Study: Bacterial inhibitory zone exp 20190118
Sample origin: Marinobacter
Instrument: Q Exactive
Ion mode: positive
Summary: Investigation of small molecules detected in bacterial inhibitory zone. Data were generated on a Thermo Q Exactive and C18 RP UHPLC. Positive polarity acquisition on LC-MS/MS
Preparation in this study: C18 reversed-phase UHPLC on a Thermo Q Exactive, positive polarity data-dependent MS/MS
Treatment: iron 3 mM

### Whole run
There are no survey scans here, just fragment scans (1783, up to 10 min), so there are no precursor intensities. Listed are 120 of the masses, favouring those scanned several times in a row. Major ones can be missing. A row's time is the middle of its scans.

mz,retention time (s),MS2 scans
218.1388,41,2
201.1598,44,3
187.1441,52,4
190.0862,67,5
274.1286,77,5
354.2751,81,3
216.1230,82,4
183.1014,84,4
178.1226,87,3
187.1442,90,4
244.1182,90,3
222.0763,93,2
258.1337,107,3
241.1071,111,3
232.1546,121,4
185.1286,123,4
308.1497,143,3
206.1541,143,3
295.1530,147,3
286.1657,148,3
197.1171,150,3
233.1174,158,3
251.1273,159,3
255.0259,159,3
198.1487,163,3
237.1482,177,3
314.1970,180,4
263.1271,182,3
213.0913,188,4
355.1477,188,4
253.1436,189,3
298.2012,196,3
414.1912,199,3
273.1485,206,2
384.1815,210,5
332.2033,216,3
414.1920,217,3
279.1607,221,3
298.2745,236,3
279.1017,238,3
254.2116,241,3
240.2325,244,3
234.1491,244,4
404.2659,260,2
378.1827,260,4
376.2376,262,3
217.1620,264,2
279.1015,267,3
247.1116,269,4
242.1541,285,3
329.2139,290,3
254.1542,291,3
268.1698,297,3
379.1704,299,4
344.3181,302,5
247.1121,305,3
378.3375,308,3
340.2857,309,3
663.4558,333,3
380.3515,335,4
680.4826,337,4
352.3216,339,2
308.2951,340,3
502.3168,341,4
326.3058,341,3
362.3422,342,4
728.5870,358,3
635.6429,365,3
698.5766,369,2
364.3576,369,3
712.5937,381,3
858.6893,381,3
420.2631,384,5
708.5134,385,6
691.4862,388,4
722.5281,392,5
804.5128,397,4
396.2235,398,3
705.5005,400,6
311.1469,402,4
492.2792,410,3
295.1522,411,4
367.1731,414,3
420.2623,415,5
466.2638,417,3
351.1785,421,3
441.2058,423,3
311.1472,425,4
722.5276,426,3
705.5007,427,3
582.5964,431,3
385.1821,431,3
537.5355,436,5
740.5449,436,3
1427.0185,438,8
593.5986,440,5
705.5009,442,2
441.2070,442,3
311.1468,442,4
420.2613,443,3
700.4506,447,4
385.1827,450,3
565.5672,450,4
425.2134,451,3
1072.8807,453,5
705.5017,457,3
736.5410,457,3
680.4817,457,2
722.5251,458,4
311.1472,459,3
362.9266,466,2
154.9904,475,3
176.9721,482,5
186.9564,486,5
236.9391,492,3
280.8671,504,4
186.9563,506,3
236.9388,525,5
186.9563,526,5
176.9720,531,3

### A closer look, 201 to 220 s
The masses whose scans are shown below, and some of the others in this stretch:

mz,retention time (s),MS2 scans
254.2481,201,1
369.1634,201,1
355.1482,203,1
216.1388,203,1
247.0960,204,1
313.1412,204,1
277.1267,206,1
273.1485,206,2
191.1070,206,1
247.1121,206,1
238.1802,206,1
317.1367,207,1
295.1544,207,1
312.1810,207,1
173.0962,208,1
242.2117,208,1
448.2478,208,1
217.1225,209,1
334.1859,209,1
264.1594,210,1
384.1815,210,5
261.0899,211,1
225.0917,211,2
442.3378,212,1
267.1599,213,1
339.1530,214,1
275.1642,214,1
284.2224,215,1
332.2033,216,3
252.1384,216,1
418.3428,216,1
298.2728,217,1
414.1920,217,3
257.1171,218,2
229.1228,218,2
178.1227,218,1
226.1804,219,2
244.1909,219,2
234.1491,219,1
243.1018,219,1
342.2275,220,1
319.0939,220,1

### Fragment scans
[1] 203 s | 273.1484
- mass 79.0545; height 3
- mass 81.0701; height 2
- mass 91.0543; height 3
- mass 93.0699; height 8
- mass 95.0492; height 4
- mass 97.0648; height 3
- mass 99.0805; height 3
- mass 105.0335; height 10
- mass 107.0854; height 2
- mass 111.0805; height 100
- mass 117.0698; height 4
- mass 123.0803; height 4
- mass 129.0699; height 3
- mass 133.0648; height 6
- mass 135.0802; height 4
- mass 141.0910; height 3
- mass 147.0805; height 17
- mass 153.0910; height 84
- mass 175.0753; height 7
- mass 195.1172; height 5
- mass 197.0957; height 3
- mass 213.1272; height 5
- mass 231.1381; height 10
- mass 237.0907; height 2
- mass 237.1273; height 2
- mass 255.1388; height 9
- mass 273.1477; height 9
The ion is C17H21O3+.
Fragment ions:
93.0699 C7H9+
95.0492 C6H7O+
105.0335 C7H5O+
111.0805 C7H11O+
133.0648 C9H9O+
135.0802 C9H11O+
147.0805 C10H11O+
153.0910 C9H13O2+
175.0753 C11H11O2+ (loss of C6H10O)
195.1172 C15H15+ (loss of C2H6O3)
213.1272 C15H17O+ (loss of C2H4O2)
231.1381 C15H19O2+ (loss of C2H2O)
255.1388 C17H19O2+ (loss of H2O)
273.1477 C17H21O3+ precursor

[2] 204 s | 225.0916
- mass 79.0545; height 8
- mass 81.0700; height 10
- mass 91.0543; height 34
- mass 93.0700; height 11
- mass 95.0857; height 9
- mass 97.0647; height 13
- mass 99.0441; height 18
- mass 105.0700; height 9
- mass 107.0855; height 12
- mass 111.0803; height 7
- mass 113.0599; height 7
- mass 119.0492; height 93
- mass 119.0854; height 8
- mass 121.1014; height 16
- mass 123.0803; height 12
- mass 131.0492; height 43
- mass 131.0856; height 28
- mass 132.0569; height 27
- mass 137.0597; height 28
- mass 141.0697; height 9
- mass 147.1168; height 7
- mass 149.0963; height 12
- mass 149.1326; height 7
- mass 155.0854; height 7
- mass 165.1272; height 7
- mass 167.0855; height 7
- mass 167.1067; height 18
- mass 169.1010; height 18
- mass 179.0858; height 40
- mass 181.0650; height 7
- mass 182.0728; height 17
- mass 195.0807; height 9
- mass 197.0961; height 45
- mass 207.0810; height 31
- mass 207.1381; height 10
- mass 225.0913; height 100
The ion is C15H13O2+. May be an in-source fragment.
Fragment ions:
79.0545 C6H7+
91.0543 C7H7+
93.0700 C7H9+
99.0441 C5H7O2+
105.0700 C8H9+
119.0492 C8H7O+
131.0492 C9H7O+ (loss of C6H6O)
132.0569 C9H8O+•
137.0597 C8H9O2+ (loss of C7H4)
141.0697 C11H9+ (loss of C4H4O2)
155.0854 C12H11+ (loss of C3H2O2)
167.0855 C13H11+ (loss of C2H2O2)
169.1010 C13H13+ (loss of C2O2)
179.0858 C14H11+ (loss of CH2O2)
181.0650 C13H9O+ (loss of C2H4O)
182.0728 C13H10O+•
195.0807 C14H11O+ (loss of CH2O)
197.0961 C14H13O+ (loss of CO)
207.0810 C15H11O+ (loss of H2O)
225.0913 C15H13O2+ precursor

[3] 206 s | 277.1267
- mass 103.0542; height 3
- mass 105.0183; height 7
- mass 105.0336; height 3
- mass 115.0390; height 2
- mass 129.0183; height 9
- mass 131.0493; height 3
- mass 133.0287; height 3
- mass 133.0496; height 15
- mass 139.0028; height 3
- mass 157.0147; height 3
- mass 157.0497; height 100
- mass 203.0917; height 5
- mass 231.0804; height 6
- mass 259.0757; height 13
[M+H]+ of Triethyl citrate (C12H20O7); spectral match. C(C(=O)OCC)C(O)(CC(=O)OCC)C(=O)OCC No standard was run, so an isomer is possible.
Fragment ions:
105.0183 C3H5O4+
115.0390 C5H7O3+
129.0183 C5H5O4+
133.0496 C5H9O4+
157.0497 C7H9O4+
203.0917 C9H15O5+ (loss of C3H6O2)

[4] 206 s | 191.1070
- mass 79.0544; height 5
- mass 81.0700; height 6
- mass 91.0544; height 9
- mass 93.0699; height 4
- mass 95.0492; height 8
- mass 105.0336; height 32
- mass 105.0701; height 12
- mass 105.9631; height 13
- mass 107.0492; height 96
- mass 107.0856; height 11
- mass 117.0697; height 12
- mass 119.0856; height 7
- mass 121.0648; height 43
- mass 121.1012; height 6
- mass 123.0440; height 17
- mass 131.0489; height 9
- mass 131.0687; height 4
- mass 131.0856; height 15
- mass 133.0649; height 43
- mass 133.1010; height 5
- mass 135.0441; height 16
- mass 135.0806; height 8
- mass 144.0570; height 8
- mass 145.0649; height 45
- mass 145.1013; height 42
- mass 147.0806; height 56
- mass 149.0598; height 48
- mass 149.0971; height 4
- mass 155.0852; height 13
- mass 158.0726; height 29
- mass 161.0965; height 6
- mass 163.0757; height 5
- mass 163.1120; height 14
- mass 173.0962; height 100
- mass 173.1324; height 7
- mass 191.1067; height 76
The ion is C12H15O2+.
Fragment ions:
79.0544 C6H7+
81.0700 C6H9+
91.0544 C7H7+
93.0699 C7H9+ (loss of C5H6O2)
95.0492 C6H7O+ (loss of C6H8O)
105.0336 C7H5O+ (loss of C5H10O)
105.0701 C8H9+ (loss of C4H6O2)
107.0492 C7H7O+ (loss of C5H8O)
107.0856 C8H11+ (loss of C4H4O2)
117.0697 C9H9+ (loss of C3H6O2)
119.0856 C9H11+ (loss of C3H4O2)
121.0648 C8H9O+ (loss of C4H6O)
121.1012 C9H13+ (loss of C3H2O2)
123.0440 C7H7O2+ (loss of C5H8)
131.0489 C9H7O+ (loss of C3H8O)
131.0856 C10H11+ (loss of C2H4O2)
133.0649 C9H9O+ (loss of C3H6O)
133.1010 C10H13+ (loss of C2H2O2)
135.0441 C8H7O2+ (loss of C4H8)
135.0806 C9H11O+ (loss of C3H4O)
145.0649 C10H9O+ (loss of C2H6O)
145.1013 C11H13+ (loss of CH2O2)
147.0806 C10H11O+ (loss of C2H4O)
149.0598 C9H9O2+ (loss of C3H6)
149.0971 C10H13O+ (loss of C2H2O)
155.0852 C12H11+ (loss of 2 H2O)
158.0726 C11H10O+•
161.0965 C11H13O+ (loss of CH2O)
163.0757 C10H11O2+ (loss of C2H4)
163.1120 C11H15O+ (loss of CO)
173.0962 C12H13O+ (loss of H2O)
191.1067 C12H15O2+ precursor

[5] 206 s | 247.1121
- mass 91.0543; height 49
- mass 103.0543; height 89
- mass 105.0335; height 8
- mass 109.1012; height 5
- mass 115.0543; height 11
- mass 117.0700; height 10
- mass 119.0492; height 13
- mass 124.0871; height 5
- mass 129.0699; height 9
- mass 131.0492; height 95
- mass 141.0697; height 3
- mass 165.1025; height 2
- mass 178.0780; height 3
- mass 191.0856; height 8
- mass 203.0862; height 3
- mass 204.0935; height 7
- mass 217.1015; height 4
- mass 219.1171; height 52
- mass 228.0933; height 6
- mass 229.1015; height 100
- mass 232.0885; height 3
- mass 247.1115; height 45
The ion is C18H15O+.
Fragment ions:
91.0543 C7H7+
103.0543 C8H7+
105.0335 C7H5O+
115.0543 C9H7+
117.0700 C9H9+
119.0492 C8H7O+
129.0699 C10H9+
131.0492 C9H7O+
191.0856 C15H11+ (loss of C3H4O)
217.1015 C17H13+ (loss of CH2O)
219.1171 C17H15+ (loss of CO)
229.1015 C18H13+ (loss of H2O)
247.1115 C18H15O+ precursor

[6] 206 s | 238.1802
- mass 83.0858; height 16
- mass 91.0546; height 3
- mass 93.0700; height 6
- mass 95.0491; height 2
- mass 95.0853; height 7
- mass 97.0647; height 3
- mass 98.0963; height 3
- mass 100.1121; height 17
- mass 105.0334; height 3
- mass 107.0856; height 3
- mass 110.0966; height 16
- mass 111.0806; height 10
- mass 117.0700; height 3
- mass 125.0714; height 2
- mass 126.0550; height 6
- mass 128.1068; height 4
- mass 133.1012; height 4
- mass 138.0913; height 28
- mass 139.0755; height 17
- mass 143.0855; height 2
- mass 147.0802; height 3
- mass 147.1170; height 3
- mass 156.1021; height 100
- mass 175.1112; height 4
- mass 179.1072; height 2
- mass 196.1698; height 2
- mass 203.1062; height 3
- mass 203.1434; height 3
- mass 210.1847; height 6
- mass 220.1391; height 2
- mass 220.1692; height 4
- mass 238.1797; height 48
The ion is C14H24NO2+.
Fragment ions:
83.0858 C6H11+
93.0700 C7H9+
95.0853 C7H11+
100.1121 C6H14N+
110.0966 C7H12N+
111.0806 C7H11O+
126.0550 C6H8NO2+
128.1068 C7H14NO+
133.1012 C10H13+
138.0913 C8H12NO+
139.0755 C8H11O2+ (loss of C6H13N)
156.1021 C8H14NO2+ (loss of C6H10)
210.1847 C13H24NO+ (loss of CO)
238.1797 C14H24NO2+ precursor

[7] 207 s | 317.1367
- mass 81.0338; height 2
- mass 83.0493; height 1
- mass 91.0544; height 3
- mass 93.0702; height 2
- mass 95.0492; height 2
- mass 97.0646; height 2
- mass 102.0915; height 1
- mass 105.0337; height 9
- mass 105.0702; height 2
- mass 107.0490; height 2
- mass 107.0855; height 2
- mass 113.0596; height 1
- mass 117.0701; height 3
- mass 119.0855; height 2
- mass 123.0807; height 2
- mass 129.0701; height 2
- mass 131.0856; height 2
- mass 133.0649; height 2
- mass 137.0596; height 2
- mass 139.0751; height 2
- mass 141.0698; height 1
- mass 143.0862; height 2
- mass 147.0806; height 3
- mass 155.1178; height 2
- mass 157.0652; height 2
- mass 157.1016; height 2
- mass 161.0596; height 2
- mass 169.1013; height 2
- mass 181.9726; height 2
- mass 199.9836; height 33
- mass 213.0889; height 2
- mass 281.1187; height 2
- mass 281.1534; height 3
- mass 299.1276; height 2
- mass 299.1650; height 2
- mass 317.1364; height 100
Tentative composition C16H22NaO5+. This ion alone may not settle the call.

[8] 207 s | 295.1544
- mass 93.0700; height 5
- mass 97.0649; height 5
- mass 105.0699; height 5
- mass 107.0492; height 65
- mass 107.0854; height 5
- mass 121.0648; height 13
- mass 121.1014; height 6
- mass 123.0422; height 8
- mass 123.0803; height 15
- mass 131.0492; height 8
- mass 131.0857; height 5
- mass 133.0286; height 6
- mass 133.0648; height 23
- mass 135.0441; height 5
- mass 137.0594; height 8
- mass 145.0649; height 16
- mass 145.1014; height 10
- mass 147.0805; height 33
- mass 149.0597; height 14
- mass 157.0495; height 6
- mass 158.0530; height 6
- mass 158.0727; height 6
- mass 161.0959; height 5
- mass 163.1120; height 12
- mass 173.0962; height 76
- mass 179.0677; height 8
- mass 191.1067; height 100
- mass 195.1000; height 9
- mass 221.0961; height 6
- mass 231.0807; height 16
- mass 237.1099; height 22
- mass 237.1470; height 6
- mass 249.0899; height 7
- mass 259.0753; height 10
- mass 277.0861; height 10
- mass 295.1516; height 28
Likely formula C16H22O5 ([M+H]+, ion C16H23O5+).
Fragment ions:
93.0700 C7H9+
97.0649 C6H9O+
105.0699 C8H9+
107.0492 C7H7O+
107.0854 C8H11+
121.0648 C8H9O+
121.1014 C9H13+
131.0492 C9H7O+
131.0857 C10H11+
133.0286 C8H5O2+
133.0648 C9H9O+
135.0441 C8H7O2+
137.0594 C8H9O2+
145.0649 C10H9O+
145.1014 C11H13+
147.0805 C10H11O+
149.0597 C9H9O2+
157.0495 C7H9O4+
161.0959 C11H13O+
163.1120 C11H15O+
173.0962 C12H13O+
191.1067 C12H15O2+
237.1470 C14H21O3+ (loss of C2H2O2)
295.1516 C16H23O5+ precursor

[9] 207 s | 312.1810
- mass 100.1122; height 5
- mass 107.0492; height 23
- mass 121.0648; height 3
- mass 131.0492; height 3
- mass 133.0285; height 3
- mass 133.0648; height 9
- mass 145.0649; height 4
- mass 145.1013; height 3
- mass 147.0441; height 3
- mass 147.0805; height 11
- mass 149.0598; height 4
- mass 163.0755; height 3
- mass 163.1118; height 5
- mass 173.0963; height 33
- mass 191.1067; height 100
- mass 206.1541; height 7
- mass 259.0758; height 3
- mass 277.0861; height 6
Elutes with scan 8, and the two masses fit one molecule, C16H22O5, as [M+H]+ there and [M+NH4]+ here. So this ion is probably C16H26NO5+.
Fragment ions:
107.0492 C7H7O+
133.0648 C9H9O+
147.0805 C10H11O+
149.0598 C9H9O2+
163.1118 C11H15O+
191.1067 C12H15O2+
206.1541 C13H20NO+

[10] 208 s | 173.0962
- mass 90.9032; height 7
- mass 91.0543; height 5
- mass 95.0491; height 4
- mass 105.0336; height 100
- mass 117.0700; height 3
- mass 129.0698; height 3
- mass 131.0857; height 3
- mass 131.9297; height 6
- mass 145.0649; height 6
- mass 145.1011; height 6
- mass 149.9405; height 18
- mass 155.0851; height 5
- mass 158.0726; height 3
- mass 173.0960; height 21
The ion is C12H13O+.
Fragment ions:
91.0543 C7H7+ (loss of C5H6O)
105.0336 C7H5O+ (loss of C5H8)
145.0649 C10H9O+ (loss of C2H4)
145.1011 C11H13+ (loss of CO)
155.0851 C12H11+ (loss of H2O)
173.0960 C12H13O+ precursor

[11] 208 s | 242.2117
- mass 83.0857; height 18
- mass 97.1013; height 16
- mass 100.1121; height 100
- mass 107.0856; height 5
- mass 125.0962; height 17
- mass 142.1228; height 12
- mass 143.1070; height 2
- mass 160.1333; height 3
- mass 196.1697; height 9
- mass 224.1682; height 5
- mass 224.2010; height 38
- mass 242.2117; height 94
Likely formula C14H27NO2 ([M+H]+, ion C14H28NO2+).
Fragment ions:
83.0857 C6H11+
97.1013 C7H13+
100.1121 C6H14N+
107.0856 C8H11+
125.0962 C8H13O+
142.1228 C8H16NO+
196.1697 C12H22NO+ (loss of C2H6O)
224.2010 C14H26NO+ (loss of H2O)
242.2117 C14H28NO2+ precursor
Chance of each structure for C14H27NO2 [M+H]+:
O=C(CCCCCCCO)NC1CCCCC1 (in silico), p=0.15
not listed, p=0.85

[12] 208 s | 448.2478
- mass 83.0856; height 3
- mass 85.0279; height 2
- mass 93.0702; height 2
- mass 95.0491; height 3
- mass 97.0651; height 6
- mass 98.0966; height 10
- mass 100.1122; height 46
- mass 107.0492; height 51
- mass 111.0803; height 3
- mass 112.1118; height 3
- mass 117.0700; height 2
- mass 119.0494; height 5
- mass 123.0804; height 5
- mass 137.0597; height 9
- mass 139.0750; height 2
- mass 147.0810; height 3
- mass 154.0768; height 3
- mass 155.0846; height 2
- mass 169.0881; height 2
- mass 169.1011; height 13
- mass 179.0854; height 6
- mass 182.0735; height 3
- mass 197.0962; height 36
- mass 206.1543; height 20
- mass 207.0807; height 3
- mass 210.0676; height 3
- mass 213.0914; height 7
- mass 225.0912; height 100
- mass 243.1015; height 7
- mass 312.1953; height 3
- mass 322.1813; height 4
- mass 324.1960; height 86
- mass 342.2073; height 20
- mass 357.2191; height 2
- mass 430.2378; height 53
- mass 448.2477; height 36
Tentative composition C28H34NO4+.
Fragment ions:
97.0651 C6H9O+
98.0966 C6H12N+
100.1122 C6H14N+
107.0492 C7H7O+
119.0494 C8H7O+
137.0597 C8H9O2+
169.1011 C13H13+
179.0854 C14H11+
197.0962 C14H13O+
206.1543 C13H20NO+
213.0914 C14H13O2+
225.0912 C15H13O2+
243.1015 C15H15O3+
322.1813 C21H24NO2+
324.1960 C21H26NO2+
342.2073 C21H28NO3+
430.2378 C28H32NO3+ (loss of H2O)
448.2477 C28H34NO4+ precursor

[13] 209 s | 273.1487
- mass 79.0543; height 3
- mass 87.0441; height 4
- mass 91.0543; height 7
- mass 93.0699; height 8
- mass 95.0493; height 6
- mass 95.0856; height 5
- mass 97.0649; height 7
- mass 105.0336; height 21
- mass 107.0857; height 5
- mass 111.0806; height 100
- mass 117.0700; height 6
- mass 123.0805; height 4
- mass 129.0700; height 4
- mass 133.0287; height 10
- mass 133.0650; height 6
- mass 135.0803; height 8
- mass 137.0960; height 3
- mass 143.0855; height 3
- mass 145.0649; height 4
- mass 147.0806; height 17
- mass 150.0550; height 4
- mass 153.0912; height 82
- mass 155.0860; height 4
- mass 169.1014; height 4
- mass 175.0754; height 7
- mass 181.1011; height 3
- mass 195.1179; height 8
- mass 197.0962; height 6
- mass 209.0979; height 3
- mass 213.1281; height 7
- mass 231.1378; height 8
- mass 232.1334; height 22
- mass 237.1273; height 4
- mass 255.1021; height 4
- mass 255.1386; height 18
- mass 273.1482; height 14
The ion is C17H21O3+. Likely class: Organooxygen compounds.
Fragment ions:
91.0543 C7H7+
93.0699 C7H9+
95.0493 C6H7O+
95.0856 C7H11+
97.0649 C6H9O+
105.0336 C7H5O+
107.0857 C8H11+
111.0806 C7H11O+
117.0700 C9H9+
129.0700 C10H9+
133.0287 C8H5O2+
133.0650 C9H9O+
135.0803 C9H11O+
145.0649 C10H9O+
147.0806 C10H11O+
153.0912 C9H13O2+
155.0860 C12H11+
169.1014 C13H13+
175.0754 C11H11O2+ (loss of C6H10O)
195.1179 C15H15+ (loss of C2H6O3)
197.0962 C14H13O+ (loss of C3H8O2)
213.1281 C15H17O+ (loss of C2H4O2)
231.1378 C15H19O2+ (loss of C2H2O)
237.1273 C17H17O+ (loss of 2 H2O)
255.1386 C17H19O2+ (loss of H2O)
273.1482 C17H21O3+ precursor

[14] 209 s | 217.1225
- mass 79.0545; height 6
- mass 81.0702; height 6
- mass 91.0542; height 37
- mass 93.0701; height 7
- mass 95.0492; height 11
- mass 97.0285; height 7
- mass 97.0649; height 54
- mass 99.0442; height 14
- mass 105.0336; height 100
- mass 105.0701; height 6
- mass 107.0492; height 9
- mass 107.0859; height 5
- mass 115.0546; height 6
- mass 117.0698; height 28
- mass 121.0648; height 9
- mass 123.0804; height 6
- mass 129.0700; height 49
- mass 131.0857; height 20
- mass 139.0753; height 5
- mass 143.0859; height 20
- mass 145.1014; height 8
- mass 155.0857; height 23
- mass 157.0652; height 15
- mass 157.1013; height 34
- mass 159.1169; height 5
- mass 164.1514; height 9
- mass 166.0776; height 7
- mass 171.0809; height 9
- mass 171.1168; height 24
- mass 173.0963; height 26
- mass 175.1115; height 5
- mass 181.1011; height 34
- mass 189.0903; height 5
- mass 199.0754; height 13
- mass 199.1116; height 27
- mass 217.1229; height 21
The ion is C14H17O2+.
Fragment ions:
79.0545 C6H7+
81.0702 C6H9+
91.0542 C7H7+
93.0701 C7H9+
95.0492 C6H7O+
97.0285 C5H5O2+
97.0649 C6H9O+
99.0442 C5H7O2+
105.0336 C7H5O+
105.0701 C8H9+
107.0492 C7H7O+
107.0859 C8H11+
115.0546 C9H7+
117.0698 C9H9+
121.0648 C8H9O+ (loss of C6H8O)
129.0700 C10H9+ (loss of C4H8O2)
131.0857 C10H11+ (loss of C4H6O2)
139.0753 C8H11O2+ (loss of C6H6)
143.0859 C11H11+ (loss of C3H6O2)
145.1014 C11H13+ (loss of C3H4O2)
155.0857 C12H11+ (loss of C2H6O2)
157.0652 C11H9O+ (loss of C3H8O)
157.1013 C12H13+ (loss of C2H4O2)
159.1169 C12H15+ (loss of C2H2O2)
171.0809 C12H11O+ (loss of C2H6O)
171.1168 C13H15+ (loss of CH2O2)
173.0963 C12H13O+ (loss of C2H4O)
175.1115 C12H15O+ (loss of C2H2O)
181.1011 C14H13+ (loss of 2 H2O)
189.0903 C12H13O2+ (loss of C2H4)
199.1116 C14H15O+ (loss of H2O)
217.1229 C14H17O2+ precursor

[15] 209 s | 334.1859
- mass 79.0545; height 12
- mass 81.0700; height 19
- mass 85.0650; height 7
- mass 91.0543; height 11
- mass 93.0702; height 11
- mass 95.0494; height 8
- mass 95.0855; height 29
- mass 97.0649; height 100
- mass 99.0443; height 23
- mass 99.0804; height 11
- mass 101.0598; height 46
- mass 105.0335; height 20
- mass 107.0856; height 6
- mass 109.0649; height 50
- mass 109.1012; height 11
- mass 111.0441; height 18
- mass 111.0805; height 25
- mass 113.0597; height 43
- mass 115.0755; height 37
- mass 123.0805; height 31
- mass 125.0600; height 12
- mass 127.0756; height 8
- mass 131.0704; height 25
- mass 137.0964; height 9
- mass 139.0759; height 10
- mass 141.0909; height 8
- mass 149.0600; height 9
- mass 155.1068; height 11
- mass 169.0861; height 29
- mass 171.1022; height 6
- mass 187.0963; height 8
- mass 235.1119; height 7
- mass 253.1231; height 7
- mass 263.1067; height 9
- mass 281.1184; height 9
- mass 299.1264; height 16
Likely formula C15H24O7 ([M+NH4]+, ion C15H28NO7+).
Fragment ions:
79.0545 C6H7+
81.0700 C6H9+
85.0650 C5H9O+
91.0543 C7H7+
93.0702 C7H9+
95.0494 C6H7O+
95.0855 C7H11+
97.0649 C6H9O+
99.0443 C5H7O2+
99.0804 C6H11O+
101.0598 C5H9O2+
105.0335 C7H5O+
107.0856 C8H11+
109.0649 C7H9O+
109.1012 C8H13+
111.0441 C6H7O2+
111.0805 C7H11O+
113.0597 C6H9O2+
115.0755 C6H11O2+
125.0600 C7H9O2+
127.0756 C7H11O2+
131.0704 C6H11O3+
137.0964 C9H13O+
139.0759 C8H11O2+
141.0909 C8H13O2+
149.0600 C9H9O2+
155.1068 C9H15O2+
169.0861 C9H13O3+
171.1022 C9H15O3+
187.0963 C9H15O4+

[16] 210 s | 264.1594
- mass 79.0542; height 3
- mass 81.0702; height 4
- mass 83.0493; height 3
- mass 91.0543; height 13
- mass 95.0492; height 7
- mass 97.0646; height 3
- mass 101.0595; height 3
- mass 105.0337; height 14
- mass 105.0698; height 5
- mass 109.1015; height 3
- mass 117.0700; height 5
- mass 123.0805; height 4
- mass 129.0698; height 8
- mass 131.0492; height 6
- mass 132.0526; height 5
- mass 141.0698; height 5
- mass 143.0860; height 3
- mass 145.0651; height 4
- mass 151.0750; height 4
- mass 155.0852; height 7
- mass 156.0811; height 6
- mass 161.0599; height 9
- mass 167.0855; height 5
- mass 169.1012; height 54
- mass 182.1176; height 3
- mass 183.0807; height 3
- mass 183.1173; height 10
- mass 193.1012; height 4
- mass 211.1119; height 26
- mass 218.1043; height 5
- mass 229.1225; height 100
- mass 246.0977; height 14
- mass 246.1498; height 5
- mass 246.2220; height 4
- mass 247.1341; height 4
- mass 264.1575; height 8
The ion is C15H22NO3+.
Fragment ions:
91.0543 C7H7+
95.0492 C6H7O+
105.0337 C7H5O+
105.0698 C8H9+
117.0700 C9H9+
129.0698 C10H9+
131.0492 C9H7O+
141.0698 C11H9+
145.0651 C10H9O+
151.0750 C9H11O2+
155.0852 C12H11+
161.0599 C10H9O2+
167.0855 C13H11+
169.1012 C13H13+
183.1173 C14H15+
211.1119 C15H15O+ (loss of 2 H2O + NH3)
229.1225 C15H17O2+ (loss of H2O + NH3)
246.1498 C15H20NO2+ (loss of H2O)
247.1341 C15H19O3+ (loss of NH3)
264.1575 C15H22NO3+ precursor

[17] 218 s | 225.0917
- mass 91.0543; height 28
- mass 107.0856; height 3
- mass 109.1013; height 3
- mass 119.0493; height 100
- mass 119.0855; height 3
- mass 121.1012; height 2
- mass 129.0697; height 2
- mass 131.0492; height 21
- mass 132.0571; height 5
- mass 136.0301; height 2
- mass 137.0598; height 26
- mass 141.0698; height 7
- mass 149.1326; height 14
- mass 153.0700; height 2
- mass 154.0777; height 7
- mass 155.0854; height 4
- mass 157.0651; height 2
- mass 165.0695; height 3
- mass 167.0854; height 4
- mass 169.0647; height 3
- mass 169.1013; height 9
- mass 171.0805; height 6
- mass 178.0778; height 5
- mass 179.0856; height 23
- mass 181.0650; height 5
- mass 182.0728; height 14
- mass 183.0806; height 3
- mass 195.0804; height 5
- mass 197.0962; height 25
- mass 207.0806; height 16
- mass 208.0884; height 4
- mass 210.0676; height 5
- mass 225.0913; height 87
The ion is C15H13O2+. May be an in-source fragment.
Fragment ions:
91.0543 C7H7+
119.0493 C8H7O+
131.0492 C9H7O+ (loss of C6H6O)
137.0598 C8H9O2+ (loss of C7H4)
141.0698 C11H9+ (loss of C4H4O2)
155.0854 C12H11+ (loss of C3H2O2)
169.1013 C13H13+ (loss of C2O2)
171.0805 C12H11O+ (loss of C3H2O)
179.0856 C14H11+ (loss of CH2O2)
181.0650 C13H9O+ (loss of C2H4O)
182.0728 C13H10O+•
195.0804 C14H11O+ (loss of CH2O)
197.0962 C14H13O+ (loss of CO)
207.0806 C15H11O+ (loss of H2O)
225.0913 C15H13O2+ precursor

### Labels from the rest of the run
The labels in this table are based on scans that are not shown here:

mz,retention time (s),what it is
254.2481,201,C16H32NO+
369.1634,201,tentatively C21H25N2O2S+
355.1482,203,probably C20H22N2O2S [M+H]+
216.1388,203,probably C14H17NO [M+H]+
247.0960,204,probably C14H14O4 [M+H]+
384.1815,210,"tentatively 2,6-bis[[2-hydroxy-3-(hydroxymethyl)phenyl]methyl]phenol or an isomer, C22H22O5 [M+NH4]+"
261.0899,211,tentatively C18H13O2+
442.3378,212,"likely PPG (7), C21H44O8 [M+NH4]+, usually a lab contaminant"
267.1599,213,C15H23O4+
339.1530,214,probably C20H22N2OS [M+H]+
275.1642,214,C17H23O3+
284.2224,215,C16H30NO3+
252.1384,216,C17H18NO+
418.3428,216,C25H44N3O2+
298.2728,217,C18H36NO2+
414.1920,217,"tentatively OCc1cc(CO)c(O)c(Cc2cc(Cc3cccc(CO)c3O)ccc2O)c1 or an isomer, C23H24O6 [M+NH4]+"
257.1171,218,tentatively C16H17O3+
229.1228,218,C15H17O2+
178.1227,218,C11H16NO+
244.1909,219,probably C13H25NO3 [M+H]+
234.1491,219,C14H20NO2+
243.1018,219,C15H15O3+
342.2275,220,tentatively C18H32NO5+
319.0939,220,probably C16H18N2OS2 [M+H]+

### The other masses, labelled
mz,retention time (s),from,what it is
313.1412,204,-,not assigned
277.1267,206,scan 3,"putatively Triethyl citrate, C12H20O7 [M+H]+, usually a lab contaminant"
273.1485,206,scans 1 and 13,C17H21O3+
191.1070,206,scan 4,C12H15O2+
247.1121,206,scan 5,C18H15O+
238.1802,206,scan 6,C14H24NO2+
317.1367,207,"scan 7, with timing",probably [M+Na]+ of the molecule that gives 295.1544 (C16H22O5)
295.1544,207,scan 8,probably C16H22O5 [M+H]+
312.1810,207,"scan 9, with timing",probably [M+NH4]+ of the molecule that gives 295.1544 (C16H22O5)
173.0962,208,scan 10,C12H13O+
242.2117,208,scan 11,probably C14H27NO2 [M+H]+
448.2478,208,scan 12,tentatively C28H34NO4+
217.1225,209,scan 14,C14H17O2+
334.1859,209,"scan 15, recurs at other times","probably C15H24O7 [M+NH4]+ (perhaps background, or a peak's tail)"
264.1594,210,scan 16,C15H22NO3+
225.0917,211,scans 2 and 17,probably C15H13O2+
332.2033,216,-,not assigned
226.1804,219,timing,probably [M+H-H2O]+ of the molecule that gives 244.1909 (C13H25NO3)

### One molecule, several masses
- At 207 s, 3 masses probably come from one molecule, C16H22O5: 295.1544 [M+H]+, 317.1367 [M+Na]+ and 312.1810 [M+NH4]+.
- At 219 s, 2 masses probably come from one molecule, C13H25NO3: 244.1909 [M+H]+ and 226.1804 [M+H-H2O]+.